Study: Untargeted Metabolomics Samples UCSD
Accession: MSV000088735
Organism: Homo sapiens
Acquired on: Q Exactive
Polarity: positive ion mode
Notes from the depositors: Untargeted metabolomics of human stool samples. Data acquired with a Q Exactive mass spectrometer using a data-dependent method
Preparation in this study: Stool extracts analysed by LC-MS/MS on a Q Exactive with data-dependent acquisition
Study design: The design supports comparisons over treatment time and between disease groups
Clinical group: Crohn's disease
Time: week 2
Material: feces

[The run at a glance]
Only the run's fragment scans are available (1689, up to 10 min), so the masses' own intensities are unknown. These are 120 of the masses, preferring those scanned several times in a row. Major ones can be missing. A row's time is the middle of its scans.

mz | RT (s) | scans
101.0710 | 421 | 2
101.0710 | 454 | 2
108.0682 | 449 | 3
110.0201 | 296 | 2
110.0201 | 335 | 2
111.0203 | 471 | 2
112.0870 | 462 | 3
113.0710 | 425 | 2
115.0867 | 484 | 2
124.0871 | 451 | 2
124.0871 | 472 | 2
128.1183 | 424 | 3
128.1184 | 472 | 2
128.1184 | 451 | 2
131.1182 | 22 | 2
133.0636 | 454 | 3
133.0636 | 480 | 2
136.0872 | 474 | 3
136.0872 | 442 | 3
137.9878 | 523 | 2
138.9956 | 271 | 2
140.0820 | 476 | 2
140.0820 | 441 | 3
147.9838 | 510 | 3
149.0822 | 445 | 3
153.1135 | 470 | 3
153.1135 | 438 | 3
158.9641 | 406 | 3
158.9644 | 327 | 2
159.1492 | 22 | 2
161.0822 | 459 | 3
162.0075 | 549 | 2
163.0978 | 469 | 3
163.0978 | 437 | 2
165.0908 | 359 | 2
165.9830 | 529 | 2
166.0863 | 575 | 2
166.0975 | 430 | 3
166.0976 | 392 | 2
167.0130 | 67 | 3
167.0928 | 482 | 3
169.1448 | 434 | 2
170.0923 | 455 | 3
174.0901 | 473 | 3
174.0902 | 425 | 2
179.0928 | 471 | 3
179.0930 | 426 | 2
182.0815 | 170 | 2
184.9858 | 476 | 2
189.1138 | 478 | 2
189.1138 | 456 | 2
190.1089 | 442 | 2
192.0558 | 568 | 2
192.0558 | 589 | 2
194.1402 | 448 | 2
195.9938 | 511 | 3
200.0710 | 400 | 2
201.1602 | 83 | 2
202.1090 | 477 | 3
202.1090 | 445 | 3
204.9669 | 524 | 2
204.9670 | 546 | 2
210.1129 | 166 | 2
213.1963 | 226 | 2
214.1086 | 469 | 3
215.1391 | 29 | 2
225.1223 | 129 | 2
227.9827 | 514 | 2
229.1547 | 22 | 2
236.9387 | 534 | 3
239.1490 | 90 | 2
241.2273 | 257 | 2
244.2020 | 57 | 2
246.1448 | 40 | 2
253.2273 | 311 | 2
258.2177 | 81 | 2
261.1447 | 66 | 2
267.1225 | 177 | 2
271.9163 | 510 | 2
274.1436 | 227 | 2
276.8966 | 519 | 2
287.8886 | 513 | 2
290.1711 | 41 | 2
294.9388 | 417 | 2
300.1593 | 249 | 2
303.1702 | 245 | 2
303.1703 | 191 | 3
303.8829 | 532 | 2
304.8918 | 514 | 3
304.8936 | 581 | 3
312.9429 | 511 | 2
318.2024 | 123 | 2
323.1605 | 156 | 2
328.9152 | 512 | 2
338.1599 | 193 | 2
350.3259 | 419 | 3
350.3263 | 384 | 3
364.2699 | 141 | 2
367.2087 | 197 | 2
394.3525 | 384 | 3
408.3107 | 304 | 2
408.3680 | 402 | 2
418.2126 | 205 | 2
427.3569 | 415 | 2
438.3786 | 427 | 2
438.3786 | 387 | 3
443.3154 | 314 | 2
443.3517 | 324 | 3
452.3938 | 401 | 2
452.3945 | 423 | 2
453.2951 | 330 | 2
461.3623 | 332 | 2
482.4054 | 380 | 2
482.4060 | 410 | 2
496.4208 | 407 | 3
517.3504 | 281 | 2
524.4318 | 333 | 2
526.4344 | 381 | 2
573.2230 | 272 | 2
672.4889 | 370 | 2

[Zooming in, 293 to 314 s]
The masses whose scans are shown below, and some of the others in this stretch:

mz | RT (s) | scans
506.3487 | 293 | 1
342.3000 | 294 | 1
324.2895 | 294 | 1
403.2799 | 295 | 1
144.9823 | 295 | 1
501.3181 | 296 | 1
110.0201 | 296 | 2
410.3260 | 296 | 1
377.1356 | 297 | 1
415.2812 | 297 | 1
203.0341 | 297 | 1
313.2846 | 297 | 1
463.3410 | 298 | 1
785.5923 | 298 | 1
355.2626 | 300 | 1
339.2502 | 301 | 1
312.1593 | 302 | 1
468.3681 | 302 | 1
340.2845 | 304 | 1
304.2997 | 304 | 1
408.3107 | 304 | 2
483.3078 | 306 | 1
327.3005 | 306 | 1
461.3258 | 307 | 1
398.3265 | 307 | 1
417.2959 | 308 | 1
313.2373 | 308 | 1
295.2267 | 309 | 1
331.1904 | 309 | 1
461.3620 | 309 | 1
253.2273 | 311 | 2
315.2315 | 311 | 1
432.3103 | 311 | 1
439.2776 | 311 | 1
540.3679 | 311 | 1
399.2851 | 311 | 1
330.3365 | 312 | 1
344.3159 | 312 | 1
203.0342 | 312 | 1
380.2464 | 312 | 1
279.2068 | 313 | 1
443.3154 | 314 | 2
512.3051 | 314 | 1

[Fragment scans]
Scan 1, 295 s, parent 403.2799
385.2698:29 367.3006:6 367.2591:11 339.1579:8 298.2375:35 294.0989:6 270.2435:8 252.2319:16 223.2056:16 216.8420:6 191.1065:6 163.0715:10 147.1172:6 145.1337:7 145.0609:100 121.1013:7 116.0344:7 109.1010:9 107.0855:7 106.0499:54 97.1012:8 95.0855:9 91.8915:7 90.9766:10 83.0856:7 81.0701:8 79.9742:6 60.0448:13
Ion C20H39N2O6+, likely [M+H]+ of C20H38N2O6; structure open. Class: Carboxylic acids and derivatives.
Structure candidates for C20H38N2O6 [M+H]+, most likely first:
  0.12 CC(C)CCCCCCCCCC(O)CC(=O)NCC(=O)NC(CO)C(=O)O (in silico)
  0.06 CCCCCCCCCCCCC(O)CC(=O)NCC(=O)NC(CO)C(=O)O (in silico)
  0.82 not listed

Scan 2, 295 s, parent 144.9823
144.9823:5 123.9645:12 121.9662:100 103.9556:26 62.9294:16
Reads as inorganic or metal-containing ion.

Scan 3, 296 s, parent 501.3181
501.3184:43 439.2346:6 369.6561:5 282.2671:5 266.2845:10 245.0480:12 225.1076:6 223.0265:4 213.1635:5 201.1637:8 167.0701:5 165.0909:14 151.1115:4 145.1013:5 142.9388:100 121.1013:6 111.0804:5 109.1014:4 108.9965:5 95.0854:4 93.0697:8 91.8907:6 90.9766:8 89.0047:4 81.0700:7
Fragments with one fitting formula: 145.1013 C11H13+, 121.1013 C9H13+, 93.0697 C7H9+, 81.0700 C6H9+.

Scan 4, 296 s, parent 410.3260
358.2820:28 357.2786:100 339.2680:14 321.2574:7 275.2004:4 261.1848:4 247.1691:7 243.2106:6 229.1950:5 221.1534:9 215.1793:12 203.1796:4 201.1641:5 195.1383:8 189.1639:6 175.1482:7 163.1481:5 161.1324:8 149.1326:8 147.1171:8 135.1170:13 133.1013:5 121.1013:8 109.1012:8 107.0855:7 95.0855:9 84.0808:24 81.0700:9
Ion formula C24H44NO4+; adduct and structure open. Class: Steroids and steroid derivatives.

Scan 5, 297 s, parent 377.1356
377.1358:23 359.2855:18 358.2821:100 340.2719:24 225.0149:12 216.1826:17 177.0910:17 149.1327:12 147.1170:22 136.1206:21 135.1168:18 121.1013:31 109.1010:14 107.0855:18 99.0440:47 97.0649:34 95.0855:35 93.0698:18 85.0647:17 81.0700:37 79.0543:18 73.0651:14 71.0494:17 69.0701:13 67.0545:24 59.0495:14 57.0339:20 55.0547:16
Fragments with one fitting formula: 121.1013 C9H13+, 99.0440 C5H7O2+, 97.0649 C6H9O+, 95.0855 C7H11+, 81.0700 C6H9+.

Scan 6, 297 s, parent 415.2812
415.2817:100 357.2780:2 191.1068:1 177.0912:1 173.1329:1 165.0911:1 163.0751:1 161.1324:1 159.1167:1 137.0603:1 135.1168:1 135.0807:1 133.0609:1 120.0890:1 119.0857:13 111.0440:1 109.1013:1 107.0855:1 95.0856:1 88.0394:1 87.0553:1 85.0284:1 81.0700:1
Tentative composition C24H40NaO4+.

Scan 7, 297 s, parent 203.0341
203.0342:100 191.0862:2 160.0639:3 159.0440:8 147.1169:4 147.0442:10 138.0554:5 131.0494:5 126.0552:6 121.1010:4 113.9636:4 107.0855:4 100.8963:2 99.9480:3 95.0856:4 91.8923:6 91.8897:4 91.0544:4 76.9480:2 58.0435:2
Mass differences fit CO2 to 159.0440. Ion formula C11H7O4+; adduct and structure open. Possibly formed in the source.

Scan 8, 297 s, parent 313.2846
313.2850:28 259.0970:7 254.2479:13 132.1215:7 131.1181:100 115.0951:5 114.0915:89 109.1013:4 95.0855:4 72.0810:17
Ion formula C18H37N2O2+; adduct and structure open. Class: Carboximidic acids and derivatives.

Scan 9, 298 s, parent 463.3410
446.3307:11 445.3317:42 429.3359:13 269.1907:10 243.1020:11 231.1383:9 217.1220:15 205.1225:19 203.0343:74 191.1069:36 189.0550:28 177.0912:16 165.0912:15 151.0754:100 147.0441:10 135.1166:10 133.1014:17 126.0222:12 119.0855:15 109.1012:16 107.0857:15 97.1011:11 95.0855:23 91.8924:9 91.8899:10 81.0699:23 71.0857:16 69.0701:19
Tentative composition C28H47O5+.

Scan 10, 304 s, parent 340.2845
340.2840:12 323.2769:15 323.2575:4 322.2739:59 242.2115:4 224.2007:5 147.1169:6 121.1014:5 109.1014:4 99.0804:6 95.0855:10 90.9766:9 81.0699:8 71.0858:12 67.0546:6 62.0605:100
Ion formula C20H38NO3+; adduct and structure open. Class: Organonitrogen compounds.

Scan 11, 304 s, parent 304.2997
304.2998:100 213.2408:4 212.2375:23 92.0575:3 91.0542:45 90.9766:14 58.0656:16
Benzododecinium, CCCCCCCCCCCC[N+](C)(C)Cc1ccccc1 or a close isomer (C21H38N, [M]+). Class: Benzene and substituted derivatives.

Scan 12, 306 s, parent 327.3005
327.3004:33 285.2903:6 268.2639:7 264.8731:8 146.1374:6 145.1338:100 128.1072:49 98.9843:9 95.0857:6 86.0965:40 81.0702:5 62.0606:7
Ion C19H39N2O2+, likely [M+H]+ of C19H38N2O2; structure open. Class: Carboximidic acids and derivatives.
Structure candidates for C19H38N2O2 [M+H]+, most likely first:
  0.20 CCCCCCCCCCCC(=O)NCCCCCNC(C)=O (in silico)
  0.80 not listed

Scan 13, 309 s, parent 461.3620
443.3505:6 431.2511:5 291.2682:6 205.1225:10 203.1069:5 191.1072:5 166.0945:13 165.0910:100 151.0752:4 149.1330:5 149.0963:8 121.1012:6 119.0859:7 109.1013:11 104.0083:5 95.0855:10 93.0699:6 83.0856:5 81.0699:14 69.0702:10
Ion formula C29H49O4+; adduct and structure open. Class: Prenol lipids.

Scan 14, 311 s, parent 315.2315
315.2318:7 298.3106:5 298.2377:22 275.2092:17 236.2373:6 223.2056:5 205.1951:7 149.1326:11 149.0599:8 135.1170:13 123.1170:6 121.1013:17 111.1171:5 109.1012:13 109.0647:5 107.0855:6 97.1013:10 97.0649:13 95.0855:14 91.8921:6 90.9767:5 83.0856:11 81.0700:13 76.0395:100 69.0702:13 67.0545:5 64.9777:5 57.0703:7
Tentative composition C21H31O2+. Much of the strong signal is not assigned to this ion.

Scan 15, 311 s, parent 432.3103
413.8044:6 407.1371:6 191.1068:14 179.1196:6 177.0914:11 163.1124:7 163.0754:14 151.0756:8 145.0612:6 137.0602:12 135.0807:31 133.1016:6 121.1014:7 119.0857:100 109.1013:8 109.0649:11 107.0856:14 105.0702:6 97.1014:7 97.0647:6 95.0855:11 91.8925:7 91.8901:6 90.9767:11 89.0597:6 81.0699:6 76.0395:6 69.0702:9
Tentative composition C26H42NO4+.

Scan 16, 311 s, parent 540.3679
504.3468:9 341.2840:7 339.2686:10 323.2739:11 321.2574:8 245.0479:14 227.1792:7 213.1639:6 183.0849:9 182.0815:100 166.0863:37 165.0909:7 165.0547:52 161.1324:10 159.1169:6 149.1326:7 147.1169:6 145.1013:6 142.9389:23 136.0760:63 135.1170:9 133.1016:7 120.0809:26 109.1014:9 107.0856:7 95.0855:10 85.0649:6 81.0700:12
[M+H]+ of C33H49NO5; a weak lead is tyrosinolithocholic acid, CC(CCC(=O)NC(Cc1ccc(O)cc1)C(=O)O)C1CCC2C3CCC4CC(O)CCC4(C)C3CCC12C or something close to it. Class: Steroids and steroid derivatives.
Structure candidates for C33H49NO5 [M+H]+, most likely first:
  0.32 tyrosinolithocholic acid, CC(CCC(=O)NC(Cc1ccc(O)cc1)C(=O)O)C1CCC2C3CCC4CC(O)CCC4(C)C3CCC12C
  0.04 CC(CCC(=O)NC(Cc1ccc(O)cc1)C(=O)O)C1CCC2C3C(O)CC4CCCCC4(C)C3CCC12C (in silico)
  0.64 not listed

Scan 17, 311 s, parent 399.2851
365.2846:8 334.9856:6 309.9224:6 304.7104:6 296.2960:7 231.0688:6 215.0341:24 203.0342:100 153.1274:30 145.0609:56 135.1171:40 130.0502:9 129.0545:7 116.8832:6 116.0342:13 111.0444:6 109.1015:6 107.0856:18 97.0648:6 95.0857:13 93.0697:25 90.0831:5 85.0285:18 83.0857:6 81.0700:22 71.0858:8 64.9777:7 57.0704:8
Tentative composition C21H39N2O5+. A better scan would help confirm this.

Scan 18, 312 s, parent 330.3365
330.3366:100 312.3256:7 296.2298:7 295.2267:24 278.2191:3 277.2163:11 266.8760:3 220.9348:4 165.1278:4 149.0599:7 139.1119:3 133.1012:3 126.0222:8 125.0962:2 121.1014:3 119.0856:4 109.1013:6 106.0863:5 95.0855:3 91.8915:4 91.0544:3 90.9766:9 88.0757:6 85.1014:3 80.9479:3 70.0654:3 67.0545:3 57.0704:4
Mass differences fit H2O to 312.3256. Ion formula C20H44NO2+; adduct and structure open.

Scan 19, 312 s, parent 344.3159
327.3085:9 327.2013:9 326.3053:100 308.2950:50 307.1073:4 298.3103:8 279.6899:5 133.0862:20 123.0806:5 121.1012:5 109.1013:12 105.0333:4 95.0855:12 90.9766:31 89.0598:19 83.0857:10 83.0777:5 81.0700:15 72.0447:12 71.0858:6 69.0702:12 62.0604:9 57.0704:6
Ion C20H42NO3+, likely [M+H]+ of C20H41NO3; structure open.

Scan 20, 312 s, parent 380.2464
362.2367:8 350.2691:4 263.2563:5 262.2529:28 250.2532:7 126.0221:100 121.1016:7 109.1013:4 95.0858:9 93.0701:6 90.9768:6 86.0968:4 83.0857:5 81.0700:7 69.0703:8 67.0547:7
Ion C18H38NO5S+, likely [M+H]+ of C18H37NO5S; structure open. Class: Fatty Acyls.
Structure candidates for C18H37NO5S [M+H]+, most likely first:
  0.22 2-(16-hydroxyhexadecanoylamino)ethanesulfonic acid, O=C(CCCCCCCCCCCCCCCO)NCCS(=O)(=O)O
  0.06 CCCCCCC(O)CCCCCCCCC(=O)NCCS(=O)(=O)O (in silico)
  0.04 CCCCCCCCCCCCCC(O)CC(=O)NCCS(=O)(=O)O (in silico)
  0.68 not listed

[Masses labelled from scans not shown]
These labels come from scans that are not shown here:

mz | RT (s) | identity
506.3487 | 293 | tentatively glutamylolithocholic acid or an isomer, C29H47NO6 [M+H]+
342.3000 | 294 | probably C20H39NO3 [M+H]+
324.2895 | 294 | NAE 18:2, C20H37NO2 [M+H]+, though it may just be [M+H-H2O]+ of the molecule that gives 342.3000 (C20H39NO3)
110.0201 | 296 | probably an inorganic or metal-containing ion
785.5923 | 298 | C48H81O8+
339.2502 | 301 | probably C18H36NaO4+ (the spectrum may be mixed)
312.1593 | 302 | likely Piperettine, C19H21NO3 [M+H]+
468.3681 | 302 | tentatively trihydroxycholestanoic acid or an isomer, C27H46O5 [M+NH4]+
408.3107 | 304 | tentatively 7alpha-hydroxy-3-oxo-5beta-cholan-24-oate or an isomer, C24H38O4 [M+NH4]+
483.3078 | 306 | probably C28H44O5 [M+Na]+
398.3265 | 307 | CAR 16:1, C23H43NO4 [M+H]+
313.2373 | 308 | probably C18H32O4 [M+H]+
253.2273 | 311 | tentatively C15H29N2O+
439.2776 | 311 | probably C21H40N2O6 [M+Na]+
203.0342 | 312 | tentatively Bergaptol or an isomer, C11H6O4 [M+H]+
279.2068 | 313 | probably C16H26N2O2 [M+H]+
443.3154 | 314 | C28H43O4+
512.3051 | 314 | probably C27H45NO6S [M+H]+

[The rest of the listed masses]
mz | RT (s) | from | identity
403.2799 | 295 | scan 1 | probably C20H38N2O6 [M+H]+
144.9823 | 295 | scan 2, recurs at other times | probably an inorganic or metal-containing ion (perhaps background, or a peak's tail)
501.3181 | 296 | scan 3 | unknown
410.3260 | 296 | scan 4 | C24H44NO4+
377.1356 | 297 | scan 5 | unknown
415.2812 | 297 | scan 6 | tentatively C24H40NaO4+
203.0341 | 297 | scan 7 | probably C11H7O4+
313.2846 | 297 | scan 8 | C18H37N2O2+
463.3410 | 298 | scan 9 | tentatively C28H47O5+
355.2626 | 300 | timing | probably [M+H-2H2O]+ of the molecule that gives 408.3107 (tentatively 7alpha-hydroxy-3-oxo-5beta-cholan-24-oate or an isomer)
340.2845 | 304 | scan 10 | C20H38NO3+
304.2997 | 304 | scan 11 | Benzododecinium or an isomer, C21H38N [M]+, usually a lab contaminant
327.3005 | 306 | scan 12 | probably C19H38N2O2 [M+H]+
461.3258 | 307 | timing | probably [M+H]+ of the molecule that gives 483.3078 (C28H44O5)
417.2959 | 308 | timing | probably [M+H]+ of the molecule that gives 439.2776 (C21H40N2O6)
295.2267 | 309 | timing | probably [M+H-H2O]+ of the molecule that gives 313.2373 (C18H32O4)
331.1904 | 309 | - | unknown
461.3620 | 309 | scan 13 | C29H49O4+
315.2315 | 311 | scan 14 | tentatively C21H31O2+ (the spectrum may be mixed)
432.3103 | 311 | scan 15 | tentatively C26H42NO4+
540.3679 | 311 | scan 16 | tentatively tyrosinolithocholic acid or an isomer, C33H49NO5 [M+H]+
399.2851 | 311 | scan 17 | tentatively C21H39N2O5+
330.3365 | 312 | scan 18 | probably C20H44NO2+
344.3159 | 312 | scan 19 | probably C20H41NO3 [M+H]+
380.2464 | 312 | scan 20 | probably C18H37NO5S [M+H]+

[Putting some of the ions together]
- At 304 s, 2 masses probably come from one molecule, tentatively 7alpha-hydroxy-3-oxo-5beta-cholan-24-oate or an isomer (C24H38O4): 408.3107 [M+NH4]+ and 355.2626 [M+H-2H2O]+.
- At 306 s, 2 masses probably come from one molecule, C28H44O5: 483.3078 [M+Na]+ and 461.3258 [M+H]+.
- At 308 s, 2 masses probably come from one molecule, C18H32O4: 313.2373 [M+H]+ and 295.2267 [M+H-H2O]+.
- At 311 s, 2 masses probably come from one molecule, C21H40N2O6: 439.2776 [M+Na]+ and 417.2959 [M+H]+.